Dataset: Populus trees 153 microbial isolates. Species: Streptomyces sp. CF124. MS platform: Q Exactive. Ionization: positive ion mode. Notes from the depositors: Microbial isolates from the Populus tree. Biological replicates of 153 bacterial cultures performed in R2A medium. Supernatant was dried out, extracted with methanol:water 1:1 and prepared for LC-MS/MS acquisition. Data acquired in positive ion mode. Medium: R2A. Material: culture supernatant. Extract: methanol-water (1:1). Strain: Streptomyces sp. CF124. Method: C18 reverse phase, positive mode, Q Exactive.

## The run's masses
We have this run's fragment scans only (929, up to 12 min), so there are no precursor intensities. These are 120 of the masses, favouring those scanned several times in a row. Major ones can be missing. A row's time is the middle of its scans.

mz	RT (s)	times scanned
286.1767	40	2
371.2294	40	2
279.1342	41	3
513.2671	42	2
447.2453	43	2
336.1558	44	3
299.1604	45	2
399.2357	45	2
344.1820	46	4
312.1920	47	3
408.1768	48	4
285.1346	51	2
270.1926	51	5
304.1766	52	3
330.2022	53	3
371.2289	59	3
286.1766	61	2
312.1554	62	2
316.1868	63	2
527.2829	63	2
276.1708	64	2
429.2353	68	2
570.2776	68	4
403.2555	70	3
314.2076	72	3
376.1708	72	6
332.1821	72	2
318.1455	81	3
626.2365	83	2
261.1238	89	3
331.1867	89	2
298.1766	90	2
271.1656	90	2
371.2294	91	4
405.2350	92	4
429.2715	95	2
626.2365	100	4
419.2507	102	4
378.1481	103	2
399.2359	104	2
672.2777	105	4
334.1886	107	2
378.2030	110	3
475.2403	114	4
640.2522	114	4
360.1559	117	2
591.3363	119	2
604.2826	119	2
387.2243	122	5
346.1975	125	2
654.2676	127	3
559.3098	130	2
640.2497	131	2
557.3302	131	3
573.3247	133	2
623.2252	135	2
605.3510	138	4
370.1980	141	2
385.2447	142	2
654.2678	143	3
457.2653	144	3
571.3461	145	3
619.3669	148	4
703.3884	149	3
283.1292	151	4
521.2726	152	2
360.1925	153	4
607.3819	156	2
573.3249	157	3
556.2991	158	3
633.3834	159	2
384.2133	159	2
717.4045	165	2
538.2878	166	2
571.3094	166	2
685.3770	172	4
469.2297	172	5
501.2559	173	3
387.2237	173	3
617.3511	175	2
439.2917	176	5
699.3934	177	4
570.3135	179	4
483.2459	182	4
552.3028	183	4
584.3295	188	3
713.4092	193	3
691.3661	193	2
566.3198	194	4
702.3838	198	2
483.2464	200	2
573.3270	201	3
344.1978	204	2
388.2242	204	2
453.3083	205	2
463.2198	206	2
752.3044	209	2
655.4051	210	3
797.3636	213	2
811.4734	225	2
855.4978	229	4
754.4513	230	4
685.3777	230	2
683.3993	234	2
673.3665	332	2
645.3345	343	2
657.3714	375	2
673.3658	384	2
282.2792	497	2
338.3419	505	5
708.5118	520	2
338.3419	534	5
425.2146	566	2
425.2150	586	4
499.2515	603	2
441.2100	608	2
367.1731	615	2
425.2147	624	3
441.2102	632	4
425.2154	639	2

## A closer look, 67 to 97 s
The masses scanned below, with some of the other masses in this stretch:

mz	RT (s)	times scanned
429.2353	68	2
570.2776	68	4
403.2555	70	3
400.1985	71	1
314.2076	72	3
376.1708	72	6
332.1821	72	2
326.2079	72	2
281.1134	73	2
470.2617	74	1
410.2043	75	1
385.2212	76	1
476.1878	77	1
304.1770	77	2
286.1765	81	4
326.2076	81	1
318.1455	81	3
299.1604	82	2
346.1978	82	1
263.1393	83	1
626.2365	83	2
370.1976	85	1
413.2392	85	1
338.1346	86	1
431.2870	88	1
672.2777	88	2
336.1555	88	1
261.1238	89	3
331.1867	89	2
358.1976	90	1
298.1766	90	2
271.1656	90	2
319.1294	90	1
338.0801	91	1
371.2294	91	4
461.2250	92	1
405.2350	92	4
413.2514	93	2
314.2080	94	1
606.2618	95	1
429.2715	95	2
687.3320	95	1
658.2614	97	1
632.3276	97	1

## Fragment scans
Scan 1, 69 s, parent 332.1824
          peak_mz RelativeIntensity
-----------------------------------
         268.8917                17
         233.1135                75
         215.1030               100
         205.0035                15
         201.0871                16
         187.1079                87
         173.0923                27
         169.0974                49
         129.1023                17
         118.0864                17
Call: Likely formula C14H25N3O6 ([M+H]+, ion C14H26N3O6+).
Peak formulas, by exact mass:
  233.1135 C9H17N2O5+ loss of C5H9NO
  215.1030 C9H15N2O4+ loss of C5H11NO2
  201.0871 C8H13N2O4+ loss of C6H13NO2
  187.1079 C8H15N2O3+ loss of C6H11NO3
  173.0923 C7H13N2O3+ loss of C7H13NO3
  169.0974 C8H13N2O2+ loss of C6H13NO4
  129.1023 C6H13N2O+
  118.0864 C5H12NO2+

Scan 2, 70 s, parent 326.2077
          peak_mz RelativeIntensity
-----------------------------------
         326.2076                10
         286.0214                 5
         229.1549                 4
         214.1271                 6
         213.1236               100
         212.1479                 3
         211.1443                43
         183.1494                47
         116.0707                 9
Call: Likely formula C16H27N3O4 ([M+H]+, ion C16H28N3O4+). Likely class: Polypeptides.
Peak formulas, by exact mass:
  326.2076 C16H28N3O4+ (precursor)
  229.1549 C11H21N2O3+ loss of C5H7NO
  213.1236 C10H17N2O3+ loss of C6H11NO
  211.1443 C11H19N2O2+ loss of C5H9NO2
  183.1494 C10H19N2O+ loss of C6H9NO3
  116.0707 C5H10NO2+
Chance of each structure for C16H27N3O4 [M+H]+:
  Ile-Pro-Pro, CCC(C)C(N)C(=O)N1CCCC1C(=O)N1CCCC1C(=O)O 47%
  Leu-Pro-Pro, CC(C)CC(N)C(=O)N1CCCC1C(=O)N1CCCC1C(=O)O 32%
  other 21%

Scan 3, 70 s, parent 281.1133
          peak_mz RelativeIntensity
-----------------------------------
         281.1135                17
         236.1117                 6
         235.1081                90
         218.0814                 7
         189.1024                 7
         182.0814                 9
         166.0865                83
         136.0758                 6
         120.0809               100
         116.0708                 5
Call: Level 3: C13H16N2O5 | [M+H]+ | Asp-Phe or isomer | NC(CC(=O)O)C(=O)NC(Cc1ccccc1)C(=O)O.
Peak formulas, by exact mass:
  281.1135 C13H17N2O5+ (precursor)
  235.1081 C12H15N2O3+ loss of CH2O2
  218.0814 C12H12NO3+ loss of CH5NO2
  189.1024 C11H13N2O+ loss of C2H4O4
  166.0865 C9H12NO2+ loss of C4H5NO3
  120.0809 C8H10N+ loss of C5H7NO5

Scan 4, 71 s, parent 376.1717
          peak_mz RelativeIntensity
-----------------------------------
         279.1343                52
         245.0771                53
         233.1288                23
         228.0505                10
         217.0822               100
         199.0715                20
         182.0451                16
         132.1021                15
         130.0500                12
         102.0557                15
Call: Likely formula C15H25N3O8 ([M+H]+, ion C15H26N3O8+).
Peak formulas, by exact mass:
  279.1343 C14H19N2O4+
  245.0771 C9H13N2O6+ loss of C6H13NO2
  233.1288 C13H17N2O2+
  228.0505 C9H10NO6+ loss of C6H16N2O2
  217.0822 C8H13N2O5+ loss of C7H13NO3
  199.0715 C8H11N2O4+ loss of C7H15NO4
  182.0451 C8H8NO4+ loss of C7H18N2O4
  132.1021 C6H14NO2+
  130.0500 C5H8NO3+
  102.0557 C4H8NO2+

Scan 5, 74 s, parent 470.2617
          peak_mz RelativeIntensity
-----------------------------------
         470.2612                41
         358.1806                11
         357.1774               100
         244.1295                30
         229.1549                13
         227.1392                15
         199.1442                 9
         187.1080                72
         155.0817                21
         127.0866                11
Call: Likely formula C21H35N5O7 ([M+H]+, ion C21H36N5O7+).
Peak formulas, by exact mass:
  470.2612 C21H36N5O7+ (precursor)
  357.1774 C15H25N4O6+ loss of C6H11NO
  244.1295 C10H18N3O4+
  229.1549 C11H21N2O3+
  227.1392 C11H19N2O3+
  199.1442 C10H19N2O2+
  187.1080 C8H15N2O3+
  155.0817 C7H11N2O2+
  127.0866 C6H11N2O+

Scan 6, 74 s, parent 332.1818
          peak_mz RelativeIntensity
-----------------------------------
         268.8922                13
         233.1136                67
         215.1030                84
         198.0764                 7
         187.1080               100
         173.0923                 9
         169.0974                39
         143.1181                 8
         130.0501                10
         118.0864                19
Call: Likely formula C14H25N3O6 ([M+H]+, ion C14H26N3O6+).
Peak formulas, by exact mass:
  233.1136 C9H17N2O5+ loss of C5H9NO
  215.1030 C9H15N2O4+ loss of C5H11NO2
  198.0764 C9H12NO4+ loss of C5H14N2O2
  187.1080 C8H15N2O3+ loss of C6H11NO3
  173.0923 C7H13N2O3+ loss of C7H13NO3
  169.0974 C8H13N2O2+ loss of C6H13NO4
  143.1181 C7H15N2O+ loss of C7H11NO5
  130.0501 C5H8NO3+
  118.0864 C5H12NO2+

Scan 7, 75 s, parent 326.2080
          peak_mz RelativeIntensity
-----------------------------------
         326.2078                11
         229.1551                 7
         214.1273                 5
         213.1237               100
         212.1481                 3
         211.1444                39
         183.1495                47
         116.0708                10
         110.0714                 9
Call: Likely formula C16H27N3O4 ([M+H]+, ion C16H28N3O4+).
Peak formulas, by exact mass:
  326.2078 C16H28N3O4+ (precursor)
  229.1551 C11H21N2O3+ loss of C5H7NO
  213.1237 C10H17N2O3+ loss of C6H11NO
  211.1444 C11H19N2O2+ loss of C5H9NO2
  183.1495 C10H19N2O+ loss of C6H9NO3
  116.0708 C5H10NO2+
  110.0714 C5H8N3+
Chance of each structure for C16H27N3O4 [M+H]+:
  Ile-Pro-Pro, CCC(C)C(N)C(=O)N1CCCC1C(=O)N1CCCC1C(=O)O 47%
  Leu-Pro-Pro, CC(C)CC(N)C(=O)N1CCCC1C(=O)N1CCCC1C(=O)O 32%
  other 21%

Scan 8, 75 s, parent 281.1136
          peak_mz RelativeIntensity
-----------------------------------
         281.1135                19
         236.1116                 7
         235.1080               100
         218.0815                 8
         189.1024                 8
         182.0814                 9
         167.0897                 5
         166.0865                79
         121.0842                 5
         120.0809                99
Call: Tentative: Asp-Phe (C13H16N2O5, [M+H]+), NC(CC(=O)O)C(=O)NC(Cc1ccccc1)C(=O)O, or a close isomer.
Peak formulas, by exact mass:
  281.1135 C13H17N2O5+ (precursor)
  235.1080 C12H15N2O3+ loss of CH2O2
  166.0865 C9H12NO2+ loss of C4H5NO3
  120.0809 C8H10N+ loss of C5H7NO5

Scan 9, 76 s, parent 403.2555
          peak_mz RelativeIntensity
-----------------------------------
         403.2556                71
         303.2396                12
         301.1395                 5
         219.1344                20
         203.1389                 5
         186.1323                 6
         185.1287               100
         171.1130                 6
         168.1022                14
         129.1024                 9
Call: Likely formula C18H34N4O6 ([M+H]+, ion C18H35N4O6+). Likely class: Fatty Acyls.
Peak formulas, by exact mass:
  403.2556 C18H35N4O6+ (precursor)
  303.2396 C14H31N4O3+ loss of C4H4O3
  301.1395 C13H21N2O6+ loss of C5H14N2
  219.1344 C9H19N2O4+ loss of C9H16N2O2
  203.1389 C9H19N2O3+
  185.1287 C9H17N2O2+
  171.1130 C8H15N2O2+
  168.1022 C9H14NO2+
  129.1024 C6H13N2O+
Chance of each structure for C18H34N4O6 [M+H]+:
  NCCCCCNC(=O)CCC(=O)N(O)CCCCCNC(=O)CCC(=O)O (in silico) 13%
  NCCCCCN(O)C(=O)CCC(=O)NCCCCCN(O)C(=O)CCC=O 6%
  other 81%

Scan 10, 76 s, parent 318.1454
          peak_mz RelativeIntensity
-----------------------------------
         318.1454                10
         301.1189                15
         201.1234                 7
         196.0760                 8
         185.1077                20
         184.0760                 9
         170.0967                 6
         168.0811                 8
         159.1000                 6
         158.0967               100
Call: Likely formula C16H19N3O4 ([M+H]+, ion C16H20N3O4+). Likely class: Harmala alkaloids.
Peak formulas, by exact mass:
  318.1454 C16H20N3O4+ (precursor)
  301.1189 C16H17N2O4+ loss of NH3
  196.0760 C13H10NO+ loss of C3H10N2O3
  185.1077 C12H13N2+ loss of C4H7NO4
  184.0760 C12H10NO+ loss of C4H10N2O3
  170.0967 C12H12N+ loss of C4H8N2O4
  168.0811 C12H10N+ loss of C4H10N2O4
  158.0967 C11H12N+ loss of C5H8N2O4
Chance of each structure for C16H19N3O4 [M+H]+:
  CC1NC(C(=O)NC(CO)C(=O)O)Cc2c1[nH]c1ccccc21 (in silico) 14%
  other 86%

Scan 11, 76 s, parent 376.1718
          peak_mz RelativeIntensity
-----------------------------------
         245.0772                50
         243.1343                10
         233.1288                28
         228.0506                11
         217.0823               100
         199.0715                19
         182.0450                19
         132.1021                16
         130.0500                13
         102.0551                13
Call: Likely formula C15H25N3O8 ([M+H]+, ion C15H26N3O8+).
Peak formulas, by exact mass:
  245.0772 C9H13N2O6+ loss of C6H13NO2
  243.1343 C11H19N2O4+ loss of C4H7NO4
  233.1288 C13H17N2O2+
  228.0506 C9H10NO6+ loss of C6H16N2O2
  217.0823 C8H13N2O5+ loss of C7H13NO3
  199.0715 C8H11N2O4+ loss of C7H15NO4
  182.0450 C8H8NO4+ loss of C7H18N2O4
  132.1021 C6H14NO2+
  130.0500 C5H8NO3+
  102.0551 C4H8NO2+

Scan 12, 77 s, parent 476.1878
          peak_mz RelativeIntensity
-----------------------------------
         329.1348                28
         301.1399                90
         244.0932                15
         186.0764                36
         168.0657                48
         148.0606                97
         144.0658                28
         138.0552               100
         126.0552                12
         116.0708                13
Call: Formula C19H29N3O11, ion [M+H]+. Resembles (anNAM)-Ae (CC(=O)NC1C2OCC(O2)C(O)C1OC(C)C(=O)NC(C)C(=O)NC(CCC(=O)O)C(=O)O) but not peak for peak; possibly an isomer. (Organic acids and derivatives > Carboxylic acids and derivatives).
Peak formulas, by exact mass:
  329.1348 C14H21N2O7+ loss of C5H9NO4
  301.1399 C13H21N2O6+ loss of C6H9NO5
  186.0764 C8H12NO4+
  168.0657 C8H10NO3+
  148.0606 C5H10NO4+
  144.0658 C6H10NO3+
  138.0552 C7H8NO2+
  126.0552 C6H8NO2+
  116.0708 C5H10NO2+

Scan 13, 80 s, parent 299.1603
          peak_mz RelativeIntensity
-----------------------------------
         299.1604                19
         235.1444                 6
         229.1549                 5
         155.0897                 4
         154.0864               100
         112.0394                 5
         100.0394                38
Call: Likely formula C14H22N2O5 ([M+H]+, ion C14H23N2O5+). Likely class: Carboxylic acids and derivatives.
Peak formulas, by exact mass:
  299.1604 C14H23N2O5+ (precursor)
  235.1444 C13H19N2O2+ loss of CH2O2 + H2O
  229.1549 C11H21N2O3+ loss of C3H2O2
  154.0864 C8H12NO2+ loss of C6H11NO3
  112.0394 C5H6NO2+ loss of C9H17NO3
  100.0394 C4H6NO2+ loss of C10H17NO3

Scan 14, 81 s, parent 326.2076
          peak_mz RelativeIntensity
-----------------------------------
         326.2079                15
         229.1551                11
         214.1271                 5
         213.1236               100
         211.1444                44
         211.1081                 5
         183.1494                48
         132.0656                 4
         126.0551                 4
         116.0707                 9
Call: Likely formula C16H27N3O4 ([M+H]+, ion C16H28N3O4+).
Peak formulas, by exact mass:
  326.2079 C16H28N3O4+ (precursor)
  229.1551 C11H21N2O3+ loss of C5H7NO
  213.1236 C10H17N2O3+ loss of C6H11NO
  211.1444 C11H19N2O2+ loss of C5H9NO2
  211.1081 C10H15N2O3+ loss of C6H13NO
  183.1494 C10H19N2O+ loss of C6H9NO3
  132.0656 C5H10NO3+ loss of C11H18N2O
  126.0551 C6H8NO2+
  116.0707 C5H10NO2+
Chance of each structure for C16H27N3O4 [M+H]+:
  Ile-Pro-Pro, CCC(C)C(N)C(=O)N1CCCC1C(=O)N1CCCC1C(=O)O 47%
  Leu-Pro-Pro, CC(C)CC(N)C(=O)N1CCCC1C(=O)N1CCCC1C(=O)O 32%
  other 21%

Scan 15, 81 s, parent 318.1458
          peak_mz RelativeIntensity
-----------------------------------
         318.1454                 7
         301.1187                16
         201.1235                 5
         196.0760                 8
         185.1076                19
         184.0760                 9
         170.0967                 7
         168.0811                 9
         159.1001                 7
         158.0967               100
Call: Likely formula C16H19N3O4 ([M+H]+, ion C16H20N3O4+). Likely class: Harmala alkaloids.
Peak formulas, by exact mass:
  318.1454 C16H20N3O4+ (precursor)
  301.1187 C16H17N2O4+ loss of NH3
  196.0760 C13H10NO+ loss of C3H10N2O3
  185.1076 C12H13N2+ loss of C4H7NO4
  184.0760 C12H10NO+ loss of C4H10N2O3
  170.0967 C12H12N+ loss of C4H8N2O4
  168.0811 C12H10N+ loss of C4H10N2O4
  158.0967 C11H12N+ loss of C5H8N2O4
Chance of each structure for C16H19N3O4 [M+H]+:
  CC1NC(C(=O)NC(CO)C(=O)O)Cc2c1[nH]c1ccccc21 (in silico) 14%
  other 86%

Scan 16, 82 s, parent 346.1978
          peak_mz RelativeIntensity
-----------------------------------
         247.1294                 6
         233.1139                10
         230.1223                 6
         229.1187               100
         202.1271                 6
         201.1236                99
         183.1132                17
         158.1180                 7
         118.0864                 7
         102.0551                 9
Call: Likely formula C15H27N3O6 ([M+H]+, ion C15H28N3O6+).
Peak formulas, by exact mass:
  247.1294 C10H19N2O5+ loss of C5H9NO
  233.1139 C9H17N2O5+ loss of C6H11NO
  229.1187 C10H17N2O4+ loss of C5H11NO2
  183.1132 C9H15N2O2+ loss of C6H13NO4
  158.1180 C8H16NO2+ loss of C7H12N2O4
  118.0864 C5H12NO2+
  102.0551 C4H8NO2+
Chance of each structure for C15H27N3O6 [M+H]+:
  Val-Glu-Val, CC(C)C(N)C(=O)NC(CCC(=O)O)C(=O)NC(C(=O)O)C(C)C 10%
  Glu-Val-Val, CC(C)C(NC(=O)C(NC(=O)C(N)CCC(=O)O)C(C)C)C(=O)O 4%
  other 86%

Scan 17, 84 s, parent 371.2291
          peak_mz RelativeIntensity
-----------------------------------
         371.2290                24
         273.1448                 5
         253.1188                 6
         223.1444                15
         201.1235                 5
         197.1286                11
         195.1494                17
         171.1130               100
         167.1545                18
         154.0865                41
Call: Likely formula C17H30N4O5 ([M+H]+, ion C17H31N4O5+). Likely class: Macrolactams.
Peak formulas, by exact mass:
  371.2290 C17H31N4O5+ (precursor)
  273.1448 C12H21N2O5+ loss of C5H10N2
  253.1188 C12H17N2O4+ loss of C5H14N2O
  223.1444 C12H19N2O2+ loss of C5H12N2O3
  197.1286 C10H17N2O2+ loss of C7H14N2O3
  195.1494 C11H19N2O+ loss of C6H12N2O4
  171.1130 C8H15N2O2+
  167.1545 C10H19N2+
  154.0865 C8H12NO2+
Chance of each structure for C17H30N4O5 [M+H]+:
  O=C1CCC(=O)NCCCCNC(=O)CCC(=O)N(O)CCCCCN1 (in silico) 16%
  other 84%

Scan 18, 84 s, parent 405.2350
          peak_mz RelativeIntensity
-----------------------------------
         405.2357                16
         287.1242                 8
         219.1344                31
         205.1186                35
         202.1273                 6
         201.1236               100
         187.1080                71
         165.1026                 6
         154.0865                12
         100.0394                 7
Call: Likely formula C17H32N4O7 ([M+H]+, ion C17H33N4O7+). Likely class: Fatty Acyls.
Peak formulas, by exact mass:
  405.2357 C17H33N4O7+ (precursor)
  287.1242 C12H19N2O6+ loss of C5H14N2O
  219.1344 C9H19N2O4+ loss of C8H14N2O3
  205.1186 C8H17N2O4+
  187.1080 C8H15N2O3+
  165.1026 C9H13N2O+
  154.0865 C8H12NO2+
  100.0394 C4H6NO2+
Chance of each structure for C17H32N4O7 [M+H]+:
  NCCCCCN(O)C(=O)CCC(=O)NCCCCN(O)C(=O)CCC(=O)O (in silico) 6%
  NCCCCN(O)C(=O)CCC(=O)NCCCCCN(O)C(=O)CCC(=O)O (in silico) 4%
  other 90%

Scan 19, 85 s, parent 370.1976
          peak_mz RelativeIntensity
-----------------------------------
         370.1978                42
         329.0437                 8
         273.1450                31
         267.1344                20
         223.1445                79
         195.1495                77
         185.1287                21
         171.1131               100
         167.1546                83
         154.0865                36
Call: Likely formula C17H27N3O6 ([M+H]+, ion C17H28N3O6+).
Peak formulas, by exact mass:
  370.1978 C17H28N3O6+ (precursor)
  273.1450 C12H21N2O5+ loss of C5H7NO
  267.1344 C13H19N2O4+ loss of C4H9NO2
  223.1445 C12H19N2O2+ loss of C5H9NO4
  195.1495 C11H19N2O+ loss of C6H9NO5
  185.1287 C9H17N2O2+ loss of C8H11NO4
  171.1131 C8H15N2O2+ loss of C9H13NO4
  167.1546 C10H19N2+
  154.0865 C8H12NO2+

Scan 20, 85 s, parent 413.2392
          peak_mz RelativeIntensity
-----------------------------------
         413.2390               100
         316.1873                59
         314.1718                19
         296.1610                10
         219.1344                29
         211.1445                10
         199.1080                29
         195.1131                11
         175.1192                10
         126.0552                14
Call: Likely formula C19H32N4O6 ([M+H]+, ion C19H33N4O6+). Likely class: Polypeptides.
Peak formulas, by exact mass:
  413.2390 C19H33N4O6+ (precursor)
  316.1873 C14H26N3O5+ loss of C5H7NO
  314.1718 C14H24N3O5+ loss of C5H9NO
  296.1610 C14H22N3O4+ loss of C5H11NO2
  219.1344 C9H19N2O4+ loss of C10H14N2O2
  211.1445 C11H19N2O2+
  199.1080 C9H15N2O3+
  195.1131 C10H15N2O2+
  175.1192 C6H15N4O2+
  126.0552 C6H8NO2+
Chance of each structure for C19H32N4O6 [M+H]+:
  CC(C)C(NC(=O)C(NC(=O)C1CCCN1C(=O)C1CCCN1)C(C)O)C(=O)O (in silico) 20%
  other 80%

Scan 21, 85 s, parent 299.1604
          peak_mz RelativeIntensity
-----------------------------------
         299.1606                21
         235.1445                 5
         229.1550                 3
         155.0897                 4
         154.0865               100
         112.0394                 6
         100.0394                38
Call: Likely formula C14H22N2O5 ([M+H]+, ion C14H23N2O5+). Likely class: Carboxylic acids and derivatives.
Peak formulas, by exact mass:
  299.1606 C14H23N2O5+ (precursor)
  235.1445 C13H19N2O2+ loss of CH2O2 + H2O
  154.0865 C8H12NO2+ loss of C6H11NO3
  112.0394 C5H6NO2+ loss of C9H17NO3
  100.0394 C4H6NO2+ loss of C10H17NO3

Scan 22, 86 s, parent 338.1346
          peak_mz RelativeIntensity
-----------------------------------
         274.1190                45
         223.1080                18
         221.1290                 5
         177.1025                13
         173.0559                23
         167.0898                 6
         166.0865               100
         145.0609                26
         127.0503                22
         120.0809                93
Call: Tentatively Asp-Gly-Phe, NC(CC(=O)O)C(=O)NCC(=O)NC(Cc1ccccc1)C(=O)O or a related isomer (C15H19N3O6, [M+H]+).
Peak formulas, by exact mass:
  274.1190 C14H16N3O3+ loss of CH2O2 + H2O
  223.1080 C11H15N2O3+ loss of C4H5NO3
  221.1290 C12H17N2O2+ loss of C3H3NO4
  177.1025 C10H13N2O+ loss of C5H7NO5
  173.0559 C6H9N2O4+ loss of C9H11NO2
  166.0865 C9H12NO2+ loss of C6H8N2O4
  145.0609 C5H9N2O3+ loss of C10H11NO3
  127.0503 C5H7N2O2+
  120.0809 C8H10N+

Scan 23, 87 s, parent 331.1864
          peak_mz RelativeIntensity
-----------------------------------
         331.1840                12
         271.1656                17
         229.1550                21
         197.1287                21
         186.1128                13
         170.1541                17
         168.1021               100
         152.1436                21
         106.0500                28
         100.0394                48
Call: Likely formula C15H26N2O6 ([M+H]+, ion C15H27N2O6+).
Peak formulas, by exact mass:
  331.1840 C15H27N2O6+ (precursor)
  271.1656 C13H23N2O4+ loss of C2H4O2
  229.1550 C11H21N2O3+ loss of C4H6O3
  197.1287 C10H17N2O2+ loss of C5H10O4
  186.1128 C9H16NO3+ loss of C6H11NO3
  170.1541 C10H20NO+ loss of C5H7NO5
  168.1021 C9H14NO2+ loss of C6H13NO4
  152.1436 C10H18N+ loss of C5H9NO6
  106.0500 C3H8NO3+
  100.0394 C4H6NO2+

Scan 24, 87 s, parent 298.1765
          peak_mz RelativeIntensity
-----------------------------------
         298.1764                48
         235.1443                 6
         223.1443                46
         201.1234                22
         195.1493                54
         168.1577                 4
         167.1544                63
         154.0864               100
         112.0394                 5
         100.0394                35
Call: Best ion formula, uncertain: C14H24N3O4+.
Peak formulas, by exact mass:
  298.1764 C14H24N3O4+ (precursor)
  235.1443 C13H19N2O2+ loss of CH5NO2
  223.1443 C12H19N2O2+ loss of C2H5NO2
  195.1493 C11H19N2O+ loss of C3H5NO3
  167.1544 C10H19N2+ loss of C4H5NO4
  154.0864 C8H12NO2+ loss of C6H12N2O2
  112.0394 C5H6NO2+ loss of C9H18N2O2
  100.0394 C4H6NO2+ loss of C10H18N2O2

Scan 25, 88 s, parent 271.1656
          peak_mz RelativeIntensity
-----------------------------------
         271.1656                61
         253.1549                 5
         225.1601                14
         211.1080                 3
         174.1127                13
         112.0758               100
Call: Ion formula C13H23N2O4+; adduct and structure open. Likely class: Carboxylic acids and derivatives.
Peak formulas, by exact mass:
  271.1656 C13H23N2O4+ (precursor)
  253.1549 C13H21N2O3+ loss of H2O
  225.1601 C12H21N2O2+ loss of CH2O2
  174.1127 C8H16NO3+ loss of C5H7NO
  112.0758 C6H10NO+ loss of C7H13NO3

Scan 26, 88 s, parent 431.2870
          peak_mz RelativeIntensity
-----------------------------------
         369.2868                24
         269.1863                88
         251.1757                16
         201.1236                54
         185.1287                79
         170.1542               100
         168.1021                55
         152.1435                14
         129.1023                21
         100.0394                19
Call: Ranked ion formulas (unconfirmed): C20H39N4O6+ 0.65. If right, neutral C20H38N4O6, [M+H]+. Assuming C20H39N4O6+: peaks explained: 369.2868 C19H37N4O3+, 269.1863 C14H25N2O3+, 251.1757 C14H23N2O2+, 185.1287 C9H17N2O2+, 170.1542 C10H20NO+, 168.1021 C9H14NO2+, 152.1435 C10H18N+, 129.1023 C6H13N2O+, 100.0394 C4H6NO2+.

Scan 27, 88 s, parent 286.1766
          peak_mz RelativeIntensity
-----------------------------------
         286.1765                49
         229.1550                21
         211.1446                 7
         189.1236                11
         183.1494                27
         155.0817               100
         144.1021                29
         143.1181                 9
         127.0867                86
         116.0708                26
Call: Likely formula C13H23N3O4 ([M+H]+, ion C13H24N3O4+).
Peak formulas, by exact mass:
  286.1765 C13H24N3O4+ (precursor)
  229.1550 C11H21N2O3+ loss of C2H3NO
  211.1446 C11H19N2O2+ loss of C2H5NO2
  189.1236 C8H17N2O3+ loss of C5H7NO
  183.1494 C10H19N2O+ loss of C3H5NO3
  155.0817 C7H11N2O2+ loss of C6H13NO2
  144.1021 C7H14NO2+ loss of C6H10N2O2
  143.1181 C7H15N2O+ loss of C6H9NO3
  127.0867 C6H11N2O+ loss of C7H13NO3
  116.0708 C5H10NO2+ loss of C8H14N2O2
Chance of each structure for C13H23N3O4 [M+H]+:
  Gly-Pro-Ile, CCC(C)C(NC(=O)C1CCCN1C(=O)CN)C(=O)O 20%
  Gly-Pro-Leu, CC(C)CC(NC(=O)C1CCCN1C(=O)CN)C(=O)O 17%
  other 63%

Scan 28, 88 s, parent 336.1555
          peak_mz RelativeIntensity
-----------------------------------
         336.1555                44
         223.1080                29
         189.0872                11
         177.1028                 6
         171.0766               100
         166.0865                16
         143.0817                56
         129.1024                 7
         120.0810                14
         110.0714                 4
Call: Likely formula C16H21N3O5 ([M+H]+, ion C16H22N3O5+). Likely class: Carboxylic acids and derivatives.
Peak formulas, by exact mass:
  336.1555 C16H22N3O5+ (precursor)
  223.1080 C11H15N2O3+ loss of C5H7NO2
  189.0872 C7H13N2O4+ loss of C9H9NO
  177.1028 C10H13N2O+ loss of C6H9NO4
  171.0766 C7H11N2O3+ loss of C9H11NO2
  166.0865 C9H12NO2+ loss of C7H10N2O3
  143.0817 C6H11N2O2+ loss of C10H11NO3
  129.1024 C6H13N2O+
  120.0810 C8H10N+
  110.0714 C5H8N3+
Chance of each structure for C16H21N3O5 [M+H]+:
  O=C(CNC(=O)C1CC(O)CN1)NC(Cc1ccccc1)C(=O)O (in silico) 19%
  other 81%

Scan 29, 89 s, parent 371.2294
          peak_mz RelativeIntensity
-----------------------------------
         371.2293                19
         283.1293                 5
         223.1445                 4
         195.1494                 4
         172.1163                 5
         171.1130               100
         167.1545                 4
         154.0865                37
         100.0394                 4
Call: Likely formula C17H30N4O5 ([M+H]+, ion C17H31N4O5+). Likely class: Macrolactams.
Peak formulas, by exact mass:
  371.2293 C17H31N4O5+ (precursor)
  283.1293 C13H19N2O5+ loss of C4H12N2
  171.1130 C8H15N2O2+
  154.0865 C8H12NO2+
Chance of each structure for C17H30N4O5 [M+H]+:
  O=C1CCC(=O)NCCCCNC(=O)CCC(=O)N(O)CCCCCN1 (in silico) 16%
  other 84%

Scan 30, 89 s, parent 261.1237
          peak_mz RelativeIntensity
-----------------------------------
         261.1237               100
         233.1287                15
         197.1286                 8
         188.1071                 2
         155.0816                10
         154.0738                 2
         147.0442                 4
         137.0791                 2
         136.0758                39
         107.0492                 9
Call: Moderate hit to cyclo(tyrosyl-prolyl), O=C1C(Cc2ccc(O)cc2)N=C(O)C2CCCN12; C14H16N2O3 as [M+H]+. The formula is firmer than the structure.
Peak formulas, by exact mass:
  261.1237 C14H17N2O3+ (precursor)
  233.1287 C13H17N2O2+ loss of CO
  188.1071 C12H14NO+ loss of C2H3NO2
  155.0816 C7H11N2O2+ loss of C7H6O
  147.0442 C9H7O2+ loss of C5H10N2O
  136.0758 C8H10NO+ loss of C6H7NO2
  107.0492 C7H7O+ loss of C7H10N2O2

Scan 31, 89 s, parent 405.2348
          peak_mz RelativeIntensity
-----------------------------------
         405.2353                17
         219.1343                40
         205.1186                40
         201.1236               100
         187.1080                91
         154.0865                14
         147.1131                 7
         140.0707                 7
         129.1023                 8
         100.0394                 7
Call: Likely formula C17H32N4O7 ([M+H]+, ion C17H33N4O7+). Likely class: Fatty Acyls.
Peak formulas, by exact mass:
  405.2353 C17H33N4O7+ (precursor)
  219.1343 C9H19N2O4+ loss of C8H14N2O3
  205.1186 C8H17N2O4+
  187.1080 C8H15N2O3+
  154.0865 C8H12NO2+
  147.1131 C6H15N2O2+
  140.0707 C7H10NO2+
  129.1023 C6H13N2O+
  100.0394 C4H6NO2+
Chance of each structure for C17H32N4O7 [M+H]+:
  NCCCCCN(O)C(=O)CCC(=O)NCCCCN(O)C(=O)CCC(=O)O (in silico) 6%
  NCCCCN(O)C(=O)CCC(=O)NCCCCCN(O)C(=O)CCC(=O)O (in silico) 4%
  other 90%

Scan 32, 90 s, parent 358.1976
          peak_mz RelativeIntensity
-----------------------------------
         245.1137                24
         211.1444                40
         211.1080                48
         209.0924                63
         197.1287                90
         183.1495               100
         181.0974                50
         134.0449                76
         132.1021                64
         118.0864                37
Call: Likely formula C16H27N3O6 ([M+H]+, ion C16H28N3O6+).
Peak formulas, by exact mass:
  245.1137 C10H17N2O5+ loss of C6H11NO
  211.1444 C11H19N2O2+ loss of C5H9NO4
  211.1080 C10H15N2O3+ loss of C6H13NO3
  209.0924 C10H13N2O3+ loss of C6H15NO3
  197.1287 C10H17N2O2+ loss of C6H11NO4
  183.1495 C10H19N2O+ loss of C6H9NO5
  181.0974 C9H13N2O2+ loss of C7H15NO4
  134.0449 C4H8NO4+
  132.1021 C6H14NO2+
  118.0864 C5H12NO2+

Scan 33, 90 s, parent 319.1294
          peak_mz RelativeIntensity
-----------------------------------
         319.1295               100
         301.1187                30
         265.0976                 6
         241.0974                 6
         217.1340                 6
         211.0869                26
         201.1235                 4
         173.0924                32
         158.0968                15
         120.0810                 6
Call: Best ion formula, uncertain: C16H19N2O5+.
Peak formulas, by exact mass:
  319.1295 C16H19N2O5+ (precursor)
  301.1187 C16H17N2O4+ loss of H2O
  265.0976 C16H13N2O2+ loss of 3 H2O
  241.0974 C14H13N2O2+ loss of C2H6O3
  217.1340 C13H17N2O+ loss of C3H2O4
  211.0869 C13H11N2O+ loss of C3H8O4
  173.0924 C7H13N2O3+ loss of C9H6O2
  158.0968 C11H12N+ loss of C5H7NO5
  120.0810 C8H10N+ loss of C8H9NO5

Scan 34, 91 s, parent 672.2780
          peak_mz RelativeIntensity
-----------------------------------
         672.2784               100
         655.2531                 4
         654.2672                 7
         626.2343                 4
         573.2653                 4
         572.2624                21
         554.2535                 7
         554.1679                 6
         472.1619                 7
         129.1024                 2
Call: Formula only (level 4): C33H40F2N5O6P, [M+H]+.
Peak formulas, by exact mass:
  672.2784 C33H41F2N5O6P+ (precursor)
  654.2672 C33H39F2N5O5P+ loss of H2O
  626.2343 C31H35F2N5O5P+ loss of C2H6O
  572.2624 C28H39N5O6P+ loss of C5H2F2
  129.1024 C6H13N2O+

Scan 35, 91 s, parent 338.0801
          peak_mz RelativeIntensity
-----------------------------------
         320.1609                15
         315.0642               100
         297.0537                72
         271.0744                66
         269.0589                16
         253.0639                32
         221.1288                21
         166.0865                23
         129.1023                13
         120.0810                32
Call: Low-mass fragments fit 166.0865 C9H12NO2+, 129.1023 C6H13N2O+, 120.0810 C8H10N+.

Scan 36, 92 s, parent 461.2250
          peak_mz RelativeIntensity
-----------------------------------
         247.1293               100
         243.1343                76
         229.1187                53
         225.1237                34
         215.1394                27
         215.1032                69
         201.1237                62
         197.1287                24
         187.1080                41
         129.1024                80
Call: Likely formula C19H32N4O9 ([M+H]+, ion C19H33N4O9+).
Peak formulas, by exact mass:
  247.1293 C10H19N2O5+
  243.1343 C11H19N2O4+
  229.1187 C10H17N2O4+
  225.1237 C11H17N2O3+
  215.1394 C10H19N2O3+
  215.1032 C9H15N2O4+
  197.1287 C10H17N2O2+
  187.1080 C8H15N2O3+
  129.1024 C6H13N2O+

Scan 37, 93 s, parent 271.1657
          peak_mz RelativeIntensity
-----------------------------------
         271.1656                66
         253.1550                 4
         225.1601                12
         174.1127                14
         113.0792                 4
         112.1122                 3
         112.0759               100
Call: Likely formula C13H22N2O4 ([M+H]+, ion C13H23N2O4+). Likely class: Carboxylic acids and derivatives.
Peak formulas, by exact mass:
  271.1656 C13H23N2O4+ (precursor)
  253.1550 C13H21N2O3+ loss of H2O
  225.1601 C12H21N2O2+ loss of CH2O2
  174.1127 C8H16NO3+ loss of C5H7NO
  112.0759 C6H10NO+ loss of C7H13NO3

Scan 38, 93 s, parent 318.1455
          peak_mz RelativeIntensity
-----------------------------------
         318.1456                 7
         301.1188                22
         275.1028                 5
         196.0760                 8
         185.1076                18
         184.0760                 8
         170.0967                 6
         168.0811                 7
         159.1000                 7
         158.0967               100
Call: Likely formula C16H19N3O4 ([M+H]+, ion C16H20N3O4+). Likely class: Harmala alkaloids.
Peak formulas, by exact mass:
  318.1456 C16H20N3O4+ (precursor)
  301.1188 C16H17N2O4+ loss of NH3
  275.1028 C14H15N2O4+ loss of C2H5N
  196.0760 C13H10NO+ loss of C3H10N2O3
  185.1076 C12H13N2+ loss of C4H7NO4
  184.0760 C12H10NO+ loss of C4H10N2O3
  170.0967 C12H12N+ loss of C4H8N2O4
  168.0811 C12H10N+ loss of C4H10N2O4
  158.0967 C11H12N+ loss of C5H8N2O4
Chance of each structure for C16H19N3O4 [M+H]+:
  CC1NC(C(=O)NC(CO)C(=O)O)Cc2c1[nH]c1ccccc21 (in silico) 14%
  other 86%

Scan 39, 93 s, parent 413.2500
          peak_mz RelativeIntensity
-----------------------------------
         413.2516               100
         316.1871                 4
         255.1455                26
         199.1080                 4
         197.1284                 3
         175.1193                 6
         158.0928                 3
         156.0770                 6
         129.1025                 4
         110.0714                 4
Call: Best ion formula, uncertain: C18H33N6O5+. This scan alone may not settle the call.
Peak formulas, by exact mass:
  413.2516 C18H33N6O5+ (precursor)
  316.1871 C14H26N3O5+ loss of C4H7N3
  255.1455 C11H19N4O3+ loss of C7H14N2O2
  199.1080 C9H15N2O3+
  197.1284 C10H17N2O2+
  175.1193 C6H15N4O2+
  158.0928 C6H12N3O2+
  156.0770 C6H10N3O2+
  129.1025 C6H13N2O+
  110.0714 C5H8N3+

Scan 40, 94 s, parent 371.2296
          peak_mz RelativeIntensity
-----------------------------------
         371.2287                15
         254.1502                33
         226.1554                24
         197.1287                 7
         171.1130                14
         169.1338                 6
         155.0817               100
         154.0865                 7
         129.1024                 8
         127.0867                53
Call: Likely formula C17H30N4O5 ([M+H]+, ion C17H31N4O5+). Likely class: Polypeptides.
Peak formulas, by exact mass:
  371.2287 C17H31N4O5+ (precursor)
  254.1502 C12H20N3O3+ loss of C5H11NO2
  226.1554 C11H20N3O2+ loss of C6H11NO3
  197.1287 C10H17N2O2+ loss of C7H14N2O3
  171.1130 C8H15N2O2+
  169.1338 C9H17N2O+
  155.0817 C7H11N2O2+
  154.0865 C8H12NO2+
  129.1024 C6H13N2O+
  127.0867 C6H11N2O+

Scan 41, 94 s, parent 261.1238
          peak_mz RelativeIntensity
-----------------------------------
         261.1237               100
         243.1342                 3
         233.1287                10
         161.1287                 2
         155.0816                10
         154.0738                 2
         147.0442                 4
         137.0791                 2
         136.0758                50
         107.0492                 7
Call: Formula C14H16N2O3, ion [M+H]+. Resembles cyclo(tyrosyl-prolyl) (C1(Cc2ccc(O)cc2)N=C(O)C2CCCN2C1=O) but not peak for peak; possibly an isomer.
Peak formulas, by exact mass:
  261.1237 C14H17N2O3+ (precursor)
  233.1287 C13H17N2O2+ loss of CO
  155.0816 C7H11N2O2+ loss of C7H6O
  147.0442 C9H7O2+ loss of C5H10N2O
  136.0758 C8H10NO+ loss of C6H7NO2
  107.0492 C7H7O+ loss of C7H10N2O2

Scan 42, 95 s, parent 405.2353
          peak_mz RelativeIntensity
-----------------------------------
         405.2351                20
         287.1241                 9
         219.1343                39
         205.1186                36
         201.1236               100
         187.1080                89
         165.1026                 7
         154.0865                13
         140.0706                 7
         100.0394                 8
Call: Likely formula C17H32N4O7 ([M+H]+, ion C17H33N4O7+). Likely class: Fatty Acyls.
Peak formulas, by exact mass:
  405.2351 C17H33N4O7+ (precursor)
  287.1241 C12H19N2O6+ loss of C5H14N2O
  219.1343 C9H19N2O4+ loss of C8H14N2O3
  205.1186 C8H17N2O4+
  187.1080 C8H15N2O3+
  165.1026 C9H13N2O+
  154.0865 C8H12NO2+
  140.0706 C7H10NO2+
  100.0394 C4H6NO2+
Chance of each structure for C17H32N4O7 [M+H]+:
  NCCCCCN(O)C(=O)CCC(=O)NCCCCN(O)C(=O)CCC(=O)O (in silico) 6%
  NCCCCN(O)C(=O)CCC(=O)NCCCCCN(O)C(=O)CCC(=O)O (in silico) 4%
  other 90%

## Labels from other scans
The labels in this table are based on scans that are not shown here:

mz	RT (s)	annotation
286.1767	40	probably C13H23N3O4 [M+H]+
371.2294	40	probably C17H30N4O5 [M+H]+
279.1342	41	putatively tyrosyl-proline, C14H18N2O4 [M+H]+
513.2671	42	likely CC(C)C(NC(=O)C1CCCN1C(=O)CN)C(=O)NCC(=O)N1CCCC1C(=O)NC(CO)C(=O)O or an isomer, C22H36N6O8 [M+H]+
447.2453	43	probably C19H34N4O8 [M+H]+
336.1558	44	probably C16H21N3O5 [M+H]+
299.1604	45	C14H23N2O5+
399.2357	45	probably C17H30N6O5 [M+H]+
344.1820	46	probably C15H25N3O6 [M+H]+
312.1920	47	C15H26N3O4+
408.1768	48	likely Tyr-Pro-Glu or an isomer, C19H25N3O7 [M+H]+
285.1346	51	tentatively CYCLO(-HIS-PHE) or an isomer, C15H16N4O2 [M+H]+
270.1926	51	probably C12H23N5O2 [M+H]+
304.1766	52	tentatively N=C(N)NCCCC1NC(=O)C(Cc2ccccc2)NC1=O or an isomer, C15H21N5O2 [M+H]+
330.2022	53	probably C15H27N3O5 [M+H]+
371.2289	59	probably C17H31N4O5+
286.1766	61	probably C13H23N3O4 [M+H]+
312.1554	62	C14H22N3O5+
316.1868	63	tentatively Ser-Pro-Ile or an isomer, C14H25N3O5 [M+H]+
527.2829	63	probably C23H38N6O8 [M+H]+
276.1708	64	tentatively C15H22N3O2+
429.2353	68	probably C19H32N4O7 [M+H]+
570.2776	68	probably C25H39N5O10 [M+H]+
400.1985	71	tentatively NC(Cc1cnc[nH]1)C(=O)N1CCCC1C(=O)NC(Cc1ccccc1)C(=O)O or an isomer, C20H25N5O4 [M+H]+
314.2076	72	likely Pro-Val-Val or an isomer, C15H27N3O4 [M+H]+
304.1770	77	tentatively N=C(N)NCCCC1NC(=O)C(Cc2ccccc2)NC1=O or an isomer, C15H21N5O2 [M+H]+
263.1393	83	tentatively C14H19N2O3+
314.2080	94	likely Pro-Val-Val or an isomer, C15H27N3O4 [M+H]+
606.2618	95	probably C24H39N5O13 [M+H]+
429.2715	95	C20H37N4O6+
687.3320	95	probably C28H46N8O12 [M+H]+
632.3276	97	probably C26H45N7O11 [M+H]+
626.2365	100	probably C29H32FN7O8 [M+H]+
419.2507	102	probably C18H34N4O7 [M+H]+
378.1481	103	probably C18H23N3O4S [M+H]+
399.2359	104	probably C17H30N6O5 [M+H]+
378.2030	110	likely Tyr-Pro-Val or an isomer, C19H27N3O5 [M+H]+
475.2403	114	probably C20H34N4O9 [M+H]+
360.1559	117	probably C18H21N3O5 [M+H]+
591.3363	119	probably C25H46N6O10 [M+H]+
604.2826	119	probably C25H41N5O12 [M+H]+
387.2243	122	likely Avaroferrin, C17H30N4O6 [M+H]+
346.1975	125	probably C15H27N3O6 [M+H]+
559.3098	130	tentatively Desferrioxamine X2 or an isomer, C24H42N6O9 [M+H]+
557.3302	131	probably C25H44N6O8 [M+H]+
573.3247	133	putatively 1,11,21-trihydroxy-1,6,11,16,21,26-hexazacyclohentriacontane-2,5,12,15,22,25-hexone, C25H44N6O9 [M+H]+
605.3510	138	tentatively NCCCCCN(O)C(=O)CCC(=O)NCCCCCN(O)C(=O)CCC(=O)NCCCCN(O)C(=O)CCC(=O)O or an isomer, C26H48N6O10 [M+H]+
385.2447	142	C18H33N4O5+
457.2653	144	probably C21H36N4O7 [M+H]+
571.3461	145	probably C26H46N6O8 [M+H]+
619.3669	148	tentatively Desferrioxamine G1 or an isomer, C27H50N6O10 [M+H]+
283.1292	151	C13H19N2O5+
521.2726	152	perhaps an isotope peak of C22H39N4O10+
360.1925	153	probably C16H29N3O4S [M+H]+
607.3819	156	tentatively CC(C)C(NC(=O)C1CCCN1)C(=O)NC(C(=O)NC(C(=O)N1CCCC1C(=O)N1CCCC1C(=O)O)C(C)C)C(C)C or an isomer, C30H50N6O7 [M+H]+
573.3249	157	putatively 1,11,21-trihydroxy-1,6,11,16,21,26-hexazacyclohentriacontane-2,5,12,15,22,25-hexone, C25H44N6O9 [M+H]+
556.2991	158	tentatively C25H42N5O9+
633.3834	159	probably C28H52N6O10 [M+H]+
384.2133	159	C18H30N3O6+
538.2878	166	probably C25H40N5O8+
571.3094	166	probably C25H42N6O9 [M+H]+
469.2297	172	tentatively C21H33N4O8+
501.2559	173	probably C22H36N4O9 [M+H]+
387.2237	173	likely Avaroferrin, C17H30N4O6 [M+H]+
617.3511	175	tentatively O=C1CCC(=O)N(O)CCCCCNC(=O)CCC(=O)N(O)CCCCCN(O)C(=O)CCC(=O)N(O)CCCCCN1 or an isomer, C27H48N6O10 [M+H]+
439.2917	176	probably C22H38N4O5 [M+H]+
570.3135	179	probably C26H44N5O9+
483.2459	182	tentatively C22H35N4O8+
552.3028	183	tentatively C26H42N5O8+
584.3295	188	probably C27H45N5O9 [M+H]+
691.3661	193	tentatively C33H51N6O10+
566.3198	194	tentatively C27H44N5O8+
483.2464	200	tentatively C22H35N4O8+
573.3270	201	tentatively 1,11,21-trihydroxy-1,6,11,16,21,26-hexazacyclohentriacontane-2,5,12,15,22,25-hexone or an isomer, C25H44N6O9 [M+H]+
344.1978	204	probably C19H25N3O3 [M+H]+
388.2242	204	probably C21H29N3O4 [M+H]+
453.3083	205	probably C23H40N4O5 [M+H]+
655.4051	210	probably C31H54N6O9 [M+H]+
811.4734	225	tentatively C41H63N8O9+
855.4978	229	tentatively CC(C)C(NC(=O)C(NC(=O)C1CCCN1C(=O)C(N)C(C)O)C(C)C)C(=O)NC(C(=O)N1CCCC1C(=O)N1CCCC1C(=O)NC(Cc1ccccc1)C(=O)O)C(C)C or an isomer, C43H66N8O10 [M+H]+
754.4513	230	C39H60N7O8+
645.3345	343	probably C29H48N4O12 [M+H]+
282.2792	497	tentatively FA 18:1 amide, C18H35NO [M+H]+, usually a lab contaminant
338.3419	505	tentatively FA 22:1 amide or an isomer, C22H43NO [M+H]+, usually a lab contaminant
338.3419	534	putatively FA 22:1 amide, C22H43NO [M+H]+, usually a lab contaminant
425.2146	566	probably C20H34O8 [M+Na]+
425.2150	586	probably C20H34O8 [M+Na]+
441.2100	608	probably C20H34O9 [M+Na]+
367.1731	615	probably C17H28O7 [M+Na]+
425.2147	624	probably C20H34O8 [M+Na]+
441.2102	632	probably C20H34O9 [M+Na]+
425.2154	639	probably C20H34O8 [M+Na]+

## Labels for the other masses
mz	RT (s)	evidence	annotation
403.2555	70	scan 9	probably C18H34N4O6 [M+H]+
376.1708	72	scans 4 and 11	probably C15H25N3O8 [M+H]+
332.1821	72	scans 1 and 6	probably C14H25N3O6 [M+H]+
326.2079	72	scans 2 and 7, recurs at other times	probably C16H27N3O4 [M+H]+ (perhaps background, or a peak's tail)
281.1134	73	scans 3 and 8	tentatively Asp-Phe or an isomer, C13H16N2O5 [M+H]+
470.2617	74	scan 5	probably C21H35N5O7 [M+H]+
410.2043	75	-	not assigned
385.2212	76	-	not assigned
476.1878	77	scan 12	tentatively (anNAM)-Ae or an isomer, C19H29N3O11 [M+H]+
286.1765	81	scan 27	probably C13H23N3O4 [M+H]+
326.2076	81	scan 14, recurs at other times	probably C16H27N3O4 [M+H]+ (perhaps background, or a peak's tail)
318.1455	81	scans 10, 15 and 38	probably C16H19N3O4 [M+H]+
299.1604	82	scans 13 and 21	probably C14H22N2O5 [M+H]+
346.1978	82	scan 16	probably C15H27N3O6 [M+H]+
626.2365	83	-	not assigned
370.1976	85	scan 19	probably C17H27N3O6 [M+H]+
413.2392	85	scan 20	probably C19H32N4O6 [M+H]+
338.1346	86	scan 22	tentatively Asp-Gly-Phe or an isomer, C15H19N3O6 [M+H]+
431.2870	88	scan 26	not assigned
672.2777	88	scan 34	probably C33H40F2N5O6P [M+H]+
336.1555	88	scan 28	probably C16H21N3O5 [M+H]+
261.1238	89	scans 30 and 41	tentatively cyclo(tyrosyl-prolyl) or an isomer, C14H16N2O3 [M+H]+
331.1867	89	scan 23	probably C15H26N2O6 [M+H]+
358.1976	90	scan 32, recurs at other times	probably C16H27N3O6 [M+H]+ (perhaps background, or a peak's tail)
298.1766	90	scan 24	tentatively C14H24N3O4+
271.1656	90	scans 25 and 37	probably C13H22N2O4 [M+H]+
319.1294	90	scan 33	tentatively C16H19N2O5+
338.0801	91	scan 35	not assigned
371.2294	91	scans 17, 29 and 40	probably C17H30N4O5 [M+H]+
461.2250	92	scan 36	probably C19H32N4O9 [M+H]+
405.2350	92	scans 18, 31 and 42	probably C17H32N4O7 [M+H]+
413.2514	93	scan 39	tentatively C18H33N6O5+
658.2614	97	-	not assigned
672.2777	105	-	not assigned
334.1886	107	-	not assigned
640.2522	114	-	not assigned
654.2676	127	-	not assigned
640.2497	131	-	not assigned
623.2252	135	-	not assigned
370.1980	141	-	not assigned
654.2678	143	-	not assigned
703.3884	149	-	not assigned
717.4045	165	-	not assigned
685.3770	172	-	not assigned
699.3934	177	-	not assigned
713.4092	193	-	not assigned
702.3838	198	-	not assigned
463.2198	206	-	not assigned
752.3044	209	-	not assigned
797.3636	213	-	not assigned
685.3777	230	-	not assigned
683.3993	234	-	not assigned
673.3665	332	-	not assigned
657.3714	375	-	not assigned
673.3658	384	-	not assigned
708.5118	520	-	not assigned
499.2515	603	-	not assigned